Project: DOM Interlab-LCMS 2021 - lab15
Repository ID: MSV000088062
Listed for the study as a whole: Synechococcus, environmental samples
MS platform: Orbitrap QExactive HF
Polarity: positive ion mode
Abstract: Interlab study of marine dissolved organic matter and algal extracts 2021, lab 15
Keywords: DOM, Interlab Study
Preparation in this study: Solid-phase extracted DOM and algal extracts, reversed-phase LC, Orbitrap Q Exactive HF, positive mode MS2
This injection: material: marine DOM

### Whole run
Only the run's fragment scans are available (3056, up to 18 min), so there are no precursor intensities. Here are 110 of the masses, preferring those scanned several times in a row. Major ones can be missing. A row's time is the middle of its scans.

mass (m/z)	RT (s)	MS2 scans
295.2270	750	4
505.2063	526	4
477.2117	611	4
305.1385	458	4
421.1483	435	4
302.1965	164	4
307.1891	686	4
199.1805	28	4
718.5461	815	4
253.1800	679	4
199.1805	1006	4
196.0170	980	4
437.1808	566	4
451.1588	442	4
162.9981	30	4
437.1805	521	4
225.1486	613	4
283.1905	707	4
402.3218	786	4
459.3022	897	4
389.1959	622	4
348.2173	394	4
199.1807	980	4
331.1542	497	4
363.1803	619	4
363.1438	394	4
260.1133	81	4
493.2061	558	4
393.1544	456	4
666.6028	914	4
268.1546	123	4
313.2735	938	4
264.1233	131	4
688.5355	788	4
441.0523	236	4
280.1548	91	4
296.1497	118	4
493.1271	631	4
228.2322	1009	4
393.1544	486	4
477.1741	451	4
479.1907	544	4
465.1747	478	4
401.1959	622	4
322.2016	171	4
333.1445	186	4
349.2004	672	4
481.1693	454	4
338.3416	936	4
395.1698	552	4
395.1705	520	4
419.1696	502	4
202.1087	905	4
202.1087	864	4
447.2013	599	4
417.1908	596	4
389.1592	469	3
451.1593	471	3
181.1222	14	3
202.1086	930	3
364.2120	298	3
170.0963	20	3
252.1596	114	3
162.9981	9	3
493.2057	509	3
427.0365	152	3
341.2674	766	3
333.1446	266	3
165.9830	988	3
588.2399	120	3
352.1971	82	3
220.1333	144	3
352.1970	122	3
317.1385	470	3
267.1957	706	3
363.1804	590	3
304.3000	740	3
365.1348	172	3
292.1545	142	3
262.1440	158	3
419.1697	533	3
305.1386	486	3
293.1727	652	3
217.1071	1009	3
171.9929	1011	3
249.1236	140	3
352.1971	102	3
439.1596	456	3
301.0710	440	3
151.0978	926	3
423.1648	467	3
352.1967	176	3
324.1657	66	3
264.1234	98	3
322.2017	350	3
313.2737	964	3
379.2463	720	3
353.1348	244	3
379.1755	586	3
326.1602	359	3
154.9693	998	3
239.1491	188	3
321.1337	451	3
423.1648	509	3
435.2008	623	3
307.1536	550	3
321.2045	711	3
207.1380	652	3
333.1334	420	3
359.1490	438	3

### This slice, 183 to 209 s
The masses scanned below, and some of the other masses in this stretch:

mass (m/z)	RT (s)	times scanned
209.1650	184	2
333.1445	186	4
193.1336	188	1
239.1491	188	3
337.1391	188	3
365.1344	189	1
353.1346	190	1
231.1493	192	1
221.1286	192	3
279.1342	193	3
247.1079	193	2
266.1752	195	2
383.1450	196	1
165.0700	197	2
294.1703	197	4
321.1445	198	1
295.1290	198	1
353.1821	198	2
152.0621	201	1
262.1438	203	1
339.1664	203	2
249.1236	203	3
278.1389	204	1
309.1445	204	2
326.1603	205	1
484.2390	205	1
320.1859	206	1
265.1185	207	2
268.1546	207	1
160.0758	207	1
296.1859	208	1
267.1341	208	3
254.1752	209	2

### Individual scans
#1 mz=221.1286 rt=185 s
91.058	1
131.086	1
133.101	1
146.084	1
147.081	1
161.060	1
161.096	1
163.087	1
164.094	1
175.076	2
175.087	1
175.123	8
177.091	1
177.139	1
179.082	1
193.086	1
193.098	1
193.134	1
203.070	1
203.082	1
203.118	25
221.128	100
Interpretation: The ion is C12H17N2O2+. (p = 1.00).
Peaks: m/z 161.060 C10H9O2+; m/z 175.076 C11H11O2+; m/z 175.123 C11H15N2+; m/z 193.134 C11H17N2O+; m/z 203.118 C12H15N2O+; m/z 221.128 precursor

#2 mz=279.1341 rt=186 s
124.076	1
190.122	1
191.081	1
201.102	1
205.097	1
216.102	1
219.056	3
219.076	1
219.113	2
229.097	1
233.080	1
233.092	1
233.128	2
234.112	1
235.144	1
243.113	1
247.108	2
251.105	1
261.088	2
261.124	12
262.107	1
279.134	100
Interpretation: Ion formula probably C14H19N2O4+. (p = 0.90).
Peaks: m/z 124.076 C7H10NO+; m/z 190.122 C12H16NO+; m/z 191.081 C10H11N2O2+; m/z 205.097 C11H13N2O2+; m/z 216.102 C13H14NO2+; m/z 219.076 C11H11N2O3+; m/z 219.113 C12H15N2O2+; m/z 233.092 C12H13N2O3+; m/z 247.108 C13H15N2O3+; m/z 261.124 C14H17N2O3+; m/z 279.134 precursor

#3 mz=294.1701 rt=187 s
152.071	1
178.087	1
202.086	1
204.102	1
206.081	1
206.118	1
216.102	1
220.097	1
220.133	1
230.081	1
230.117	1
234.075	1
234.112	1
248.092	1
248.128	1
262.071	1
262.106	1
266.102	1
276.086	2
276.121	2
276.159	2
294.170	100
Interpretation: Ion formula probably C16H24NO4+.

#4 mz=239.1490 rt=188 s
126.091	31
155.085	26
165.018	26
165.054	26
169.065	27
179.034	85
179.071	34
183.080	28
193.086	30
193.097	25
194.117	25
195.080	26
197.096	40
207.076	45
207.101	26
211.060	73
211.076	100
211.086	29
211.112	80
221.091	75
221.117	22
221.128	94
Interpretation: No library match. No formula scored well.

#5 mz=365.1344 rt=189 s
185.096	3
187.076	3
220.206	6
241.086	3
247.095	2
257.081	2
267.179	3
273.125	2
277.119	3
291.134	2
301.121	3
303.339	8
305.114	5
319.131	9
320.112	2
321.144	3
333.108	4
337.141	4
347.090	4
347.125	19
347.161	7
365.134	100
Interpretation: The ion is C17H21N2O7+. (p = 0.92).
Peaks: m/z 185.096 C13H13O+; m/z 187.076 C12H11O2+; m/z 241.086 C15H13O3+; m/z 257.081 C15H13O4+; m/z 273.125 C15H17N2O3+; m/z 277.119 C14H17N2O4+; m/z 291.134 C15H19N2O4+; m/z 305.114 C15H17N2O5+; m/z 319.131 C16H19N2O5+; m/z 333.108 C16H17N2O6+; m/z 337.141 C16H21N2O6+; m/z 347.125 C17H19N2O6+; m/z 365.134 precursor

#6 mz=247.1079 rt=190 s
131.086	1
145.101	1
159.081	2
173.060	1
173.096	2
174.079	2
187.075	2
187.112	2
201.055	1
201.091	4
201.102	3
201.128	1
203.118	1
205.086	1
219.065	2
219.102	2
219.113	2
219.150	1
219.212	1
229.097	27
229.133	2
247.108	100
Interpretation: The ion is C13H15N2O3+. (p = 1.00).
Peaks: m/z 159.081 C11H11O+; m/z 173.060 C11H9O2+; m/z 173.096 C12H13O+; m/z 187.075 C12H11O2+; m/z 201.102 C12H13N2O+; m/z 203.118 C12H15N2O+; m/z 205.086 C12H13O3+; m/z 219.113 C12H15N2O2+; m/z 229.097 C13H13N2O2+; m/z 247.108 precursor

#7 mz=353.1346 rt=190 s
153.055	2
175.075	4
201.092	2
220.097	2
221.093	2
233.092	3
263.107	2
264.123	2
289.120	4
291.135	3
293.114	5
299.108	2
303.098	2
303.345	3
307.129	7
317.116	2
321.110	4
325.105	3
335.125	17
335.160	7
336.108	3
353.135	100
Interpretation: Ion formula probably C16H21N2O7+. This scan alone may not settle the call. (p = 0.80).
Peaks: m/z 153.055 C8H9O3+; m/z 175.075 C11H11O2+; m/z 201.092 C13H13O2+; m/z 220.097 C12H14NO3+; m/z 221.093 C11H13N2O3+; m/z 233.092 C12H13N2O3+; m/z 264.123 C14H18NO4+; m/z 289.120 C15H17N2O4+; m/z 291.135 C15H19N2O4+; m/z 293.114 C14H17N2O5+; m/z 303.098 C15H15N2O5+; m/z 307.129 C15H19N2O5+; m/z 321.110 C15H17N2O6+; m/z 325.105 C14H17N2O7+; m/z 335.125 C16H19N2O6+; m/z 336.108 C16H18NO7+; m/z 353.135 precursor

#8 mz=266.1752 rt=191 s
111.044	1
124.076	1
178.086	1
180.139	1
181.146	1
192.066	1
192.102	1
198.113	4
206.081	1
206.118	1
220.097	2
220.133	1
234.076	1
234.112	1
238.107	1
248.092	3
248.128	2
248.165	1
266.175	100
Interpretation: Ion formula probably C15H24NO3+. (p = 0.76).
Peaks: m/z 111.044 C6H7O2+; m/z 124.076 C7H10NO+; m/z 178.086 C10H12NO2+; m/z 180.139 C11H18NO+; m/z 192.102 C11H14NO2+; m/z 198.113 C10H16NO3+; m/z 206.118 C12H16NO2+; m/z 220.133 C13H18NO2+; m/z 248.165 C15H22NO2+; m/z 266.175 precursor

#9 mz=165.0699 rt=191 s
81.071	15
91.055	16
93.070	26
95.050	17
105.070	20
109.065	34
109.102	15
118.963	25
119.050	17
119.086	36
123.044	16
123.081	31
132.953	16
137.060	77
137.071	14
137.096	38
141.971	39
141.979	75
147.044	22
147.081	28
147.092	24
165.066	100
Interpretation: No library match. No formula scored well. By mass alone: 91.055 C7H7+. Commonly read as 91.055 (benzyl or tropylium), though other structures fit.

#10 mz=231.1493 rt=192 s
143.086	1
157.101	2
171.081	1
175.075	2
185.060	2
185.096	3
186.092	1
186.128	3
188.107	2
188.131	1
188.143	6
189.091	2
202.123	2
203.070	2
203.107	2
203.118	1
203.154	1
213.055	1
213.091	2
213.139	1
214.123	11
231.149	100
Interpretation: Ion formula probably C14H19N2O+. (p = 0.84).
Peaks: m/z 143.086 C11H11+; m/z 157.101 C12H13+; m/z 171.081 C12H11O+; m/z 185.096 C13H13O+; m/z 186.092 C12H12NO+; m/z 186.128 C13H16N+; m/z 188.107 C12H14NO+; m/z 188.131 C12H16N2+•; m/z 188.143 C13H18N+; m/z 202.123 C13H16NO+; m/z 203.118 C12H15N2O+; m/z 203.154 C13H19N2+; m/z 213.139 C14H17N2+; m/z 214.123 C14H16NO+; m/z 231.149 precursor

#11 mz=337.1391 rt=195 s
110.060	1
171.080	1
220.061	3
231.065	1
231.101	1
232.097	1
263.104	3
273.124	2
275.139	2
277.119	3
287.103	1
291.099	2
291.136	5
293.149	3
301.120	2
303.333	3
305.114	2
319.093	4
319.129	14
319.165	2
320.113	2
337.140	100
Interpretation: Ion formula probably C16H21N2O6+. (p = 0.85).
Peaks: m/z 110.060 C6H8NO+; m/z 220.061 C11H10NO4+; m/z 231.065 C13H11O4+; m/z 232.097 C13H14NO3+; m/z 263.104 C13H15N2O4+; m/z 273.124 C15H17N2O3+; m/z 275.139 C15H19N2O3+; m/z 277.119 C14H17N2O4+; m/z 287.103 C15H15N2O4+; m/z 291.099 C14H15N2O5+; m/z 291.136 C15H19N2O4+; m/z 293.149 C15H21N2O4+; m/z 301.120 C16H17N2O4+; m/z 305.114 C15H17N2O5+; m/z 319.129 C16H19N2O5+; m/z 320.113 C16H18NO6+; m/z 337.140 precursor

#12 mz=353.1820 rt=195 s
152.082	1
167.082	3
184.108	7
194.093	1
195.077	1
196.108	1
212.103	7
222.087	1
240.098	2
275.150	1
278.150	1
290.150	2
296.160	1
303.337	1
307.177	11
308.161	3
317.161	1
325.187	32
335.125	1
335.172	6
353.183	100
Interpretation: The ion is C16H25N4O5+. (p = 1.00).
Peaks: m/z 167.082 C8H11N2O2+; m/z 184.108 C8H14N3O2+; m/z 195.077 C9H11N2O3+; m/z 212.103 C9H14N3O3+; m/z 240.098 C10H14N3O4+; m/z 290.150 C15H20N3O3+; m/z 296.160 C14H22N3O4+; m/z 307.177 C15H23N4O3+; m/z 308.161 C15H22N3O4+; m/z 325.187 C15H25N4O4+; m/z 335.172 C16H23N4O4+; m/z 353.183 precursor

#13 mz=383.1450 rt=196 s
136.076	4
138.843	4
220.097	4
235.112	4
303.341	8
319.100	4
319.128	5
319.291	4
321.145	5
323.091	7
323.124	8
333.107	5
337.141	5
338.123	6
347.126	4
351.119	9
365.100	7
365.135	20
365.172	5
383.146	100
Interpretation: Ion formula probably C17H23N2O8+. This ion alone may not settle the call. (p = 0.76).
Peaks: m/z 136.076 C8H10NO+; m/z 220.097 C12H14NO3+; m/z 319.128 C13H21NO8+•; m/z 321.145 C16H21N2O5+; m/z 323.124 C15H19N2O6+; m/z 337.141 C16H21N2O6+; m/z 347.126 C17H19N2O6+; m/z 351.119 C16H19N2O7+; m/z 365.135 C17H21N2O7+; m/z 383.146 precursor

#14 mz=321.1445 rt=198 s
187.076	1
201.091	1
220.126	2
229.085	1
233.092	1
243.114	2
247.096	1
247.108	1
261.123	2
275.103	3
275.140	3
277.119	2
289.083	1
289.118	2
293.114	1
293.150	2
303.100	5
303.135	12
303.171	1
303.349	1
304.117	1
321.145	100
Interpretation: The ion is C16H21N2O5+. (p = 0.96).
Peaks: m/z 187.076 C12H11O2+; m/z 201.091 C13H13O2+; m/z 233.092 C12H13N2O3+; m/z 243.114 C14H15N2O2+; m/z 247.108 C13H15N2O3+; m/z 275.103 C14H15N2O4+; m/z 275.140 C15H19N2O3+; m/z 277.119 C14H17N2O4+; m/z 289.118 C15H17N2O4+; m/z 293.114 C14H17N2O5+; m/z 293.150 C15H21N2O4+; m/z 303.135 C16H19N2O4+; m/z 321.145 precursor

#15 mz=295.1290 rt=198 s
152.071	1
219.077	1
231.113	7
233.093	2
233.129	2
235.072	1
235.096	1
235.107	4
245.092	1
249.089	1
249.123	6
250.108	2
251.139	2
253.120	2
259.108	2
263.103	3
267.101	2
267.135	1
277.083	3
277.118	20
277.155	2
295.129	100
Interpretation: The ion is C14H19N2O5+. (p = 1.00).
Peaks: m/z 152.071 C8H10NO2+; m/z 219.077 C11H11N2O3+; m/z 231.113 C13H15N2O2+; m/z 233.093 C12H13N2O3+; m/z 233.129 C13H17N2O2+; m/z 235.072 C11H11N2O4+; m/z 245.092 C13H13N2O3+; m/z 250.108 C13H16NO4+; m/z 251.139 C13H19N2O3+; m/z 253.120 C12H17N2O4+; m/z 259.108 C14H15N2O3+; m/z 263.103 C13H15N2O4+; m/z 267.135 C13H19N2O4+; m/z 277.118 C14H17N2O4+; m/z 295.129 precursor

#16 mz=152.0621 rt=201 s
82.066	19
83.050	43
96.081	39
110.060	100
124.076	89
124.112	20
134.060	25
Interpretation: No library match. No formula scored well.

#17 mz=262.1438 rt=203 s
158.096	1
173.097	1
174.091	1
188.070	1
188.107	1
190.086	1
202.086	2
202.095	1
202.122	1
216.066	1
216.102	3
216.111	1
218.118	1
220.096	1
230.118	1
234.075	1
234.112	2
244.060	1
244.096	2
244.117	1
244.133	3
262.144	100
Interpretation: The ion is C15H20NO3+.

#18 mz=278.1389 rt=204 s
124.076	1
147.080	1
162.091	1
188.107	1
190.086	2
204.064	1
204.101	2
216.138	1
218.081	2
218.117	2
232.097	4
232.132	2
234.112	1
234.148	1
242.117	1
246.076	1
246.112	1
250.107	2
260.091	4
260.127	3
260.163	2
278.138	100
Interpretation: Ion formula probably C15H20NO4+. This spectrum alone may not be enough to confirm it.

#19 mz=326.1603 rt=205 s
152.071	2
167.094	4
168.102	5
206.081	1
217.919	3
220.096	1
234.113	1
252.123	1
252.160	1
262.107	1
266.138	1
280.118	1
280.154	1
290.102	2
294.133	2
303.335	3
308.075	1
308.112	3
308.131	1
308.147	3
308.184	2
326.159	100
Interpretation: Ion formula probably C16H24NO6+.

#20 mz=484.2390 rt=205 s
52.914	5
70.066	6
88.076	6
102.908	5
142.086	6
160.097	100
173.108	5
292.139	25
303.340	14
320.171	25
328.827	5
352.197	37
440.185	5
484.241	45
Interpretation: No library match. Tentative formulas, best first: C20H38NO12+ 0.82. Under C20H38NO12+: peaks explained: 352.197 C15H30NO8+, 320.171 C14H26NO7+, 292.139 C12H22NO7+, 160.097 C7H14NO3+. Mass differences fit C5H8O4 to 352.197.

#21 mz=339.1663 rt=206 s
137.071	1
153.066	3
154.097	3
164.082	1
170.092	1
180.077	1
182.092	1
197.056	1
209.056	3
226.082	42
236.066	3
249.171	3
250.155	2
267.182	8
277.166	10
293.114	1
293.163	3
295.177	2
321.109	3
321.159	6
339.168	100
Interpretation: Ion formula probably C15H23N4O5+. This scan alone may not settle the call. (p = 0.80).
Peaks: m/z 153.066 C7H9N2O2+; m/z 154.097 C7H12N3O+; m/z 209.056 C9H9N2O4+; m/z 226.082 C9H12N3O4+; m/z 249.171 C13H21N4O+; m/z 267.182 C13H23N4O2+; m/z 277.166 C14H21N4O2+; m/z 293.163 C14H21N4O3+; m/z 295.177 C14H23N4O3+; m/z 339.168 precursor

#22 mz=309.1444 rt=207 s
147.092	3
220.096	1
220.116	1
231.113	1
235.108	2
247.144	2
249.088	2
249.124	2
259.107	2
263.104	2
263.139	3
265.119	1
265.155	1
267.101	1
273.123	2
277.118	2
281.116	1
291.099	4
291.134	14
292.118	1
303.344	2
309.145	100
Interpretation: The ion is C15H21N2O5+. (p = 1.00).
Peaks: m/z 147.092 C9H11N2+; m/z 231.113 C13H15N2O2+; m/z 235.108 C12H15N2O3+; m/z 249.088 C12H13N2O4+; m/z 249.124 C13H17N2O3+; m/z 263.104 C13H15N2O4+; m/z 265.119 C13H17N2O4+; m/z 273.123 C15H17N2O3+; m/z 277.118 C14H17N2O4+; m/z 291.134 C15H19N2O4+; m/z 309.145 precursor

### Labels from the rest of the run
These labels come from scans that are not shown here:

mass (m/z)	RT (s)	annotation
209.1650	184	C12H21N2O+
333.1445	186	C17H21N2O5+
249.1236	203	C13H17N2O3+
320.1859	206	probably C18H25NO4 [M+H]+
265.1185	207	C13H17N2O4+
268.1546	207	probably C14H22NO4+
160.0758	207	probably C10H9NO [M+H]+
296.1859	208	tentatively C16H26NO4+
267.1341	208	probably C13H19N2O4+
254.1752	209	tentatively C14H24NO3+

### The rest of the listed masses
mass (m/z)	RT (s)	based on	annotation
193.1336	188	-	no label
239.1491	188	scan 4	no label
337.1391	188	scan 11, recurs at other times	tentatively C16H21N2O6+ (perhaps background, or a peak's tail)
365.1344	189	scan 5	C17H21N2O7+
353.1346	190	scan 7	tentatively C16H21N2O7+
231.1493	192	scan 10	tentatively C14H19N2O+
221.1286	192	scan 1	C12H17N2O2+
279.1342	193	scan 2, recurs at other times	tentatively C14H19N2O4+ (perhaps background, or a peak's tail)
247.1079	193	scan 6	C13H15N2O3+
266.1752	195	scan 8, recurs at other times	tentatively C15H24NO3+ (perhaps background, or a peak's tail)
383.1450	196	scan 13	tentatively C17H23N2O8+
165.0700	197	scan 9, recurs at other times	no label (perhaps background, or a peak's tail)
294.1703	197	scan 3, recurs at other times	tentatively C16H24NO4+ (perhaps background, or a peak's tail)
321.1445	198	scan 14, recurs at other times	C16H21N2O5+ (perhaps background, or a peak's tail)
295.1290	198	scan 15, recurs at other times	C14H19N2O5+ (perhaps background, or a peak's tail)
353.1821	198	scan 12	C16H25N4O5+
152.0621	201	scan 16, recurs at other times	no label (perhaps background, or a peak's tail)
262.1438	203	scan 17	probably C15H20NO3+
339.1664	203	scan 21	tentatively C15H23N4O5+
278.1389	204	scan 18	tentatively C15H20NO4+
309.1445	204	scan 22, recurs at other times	C15H21N2O5+ (perhaps background, or a peak's tail)
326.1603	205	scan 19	tentatively C16H24NO6+
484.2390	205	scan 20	no label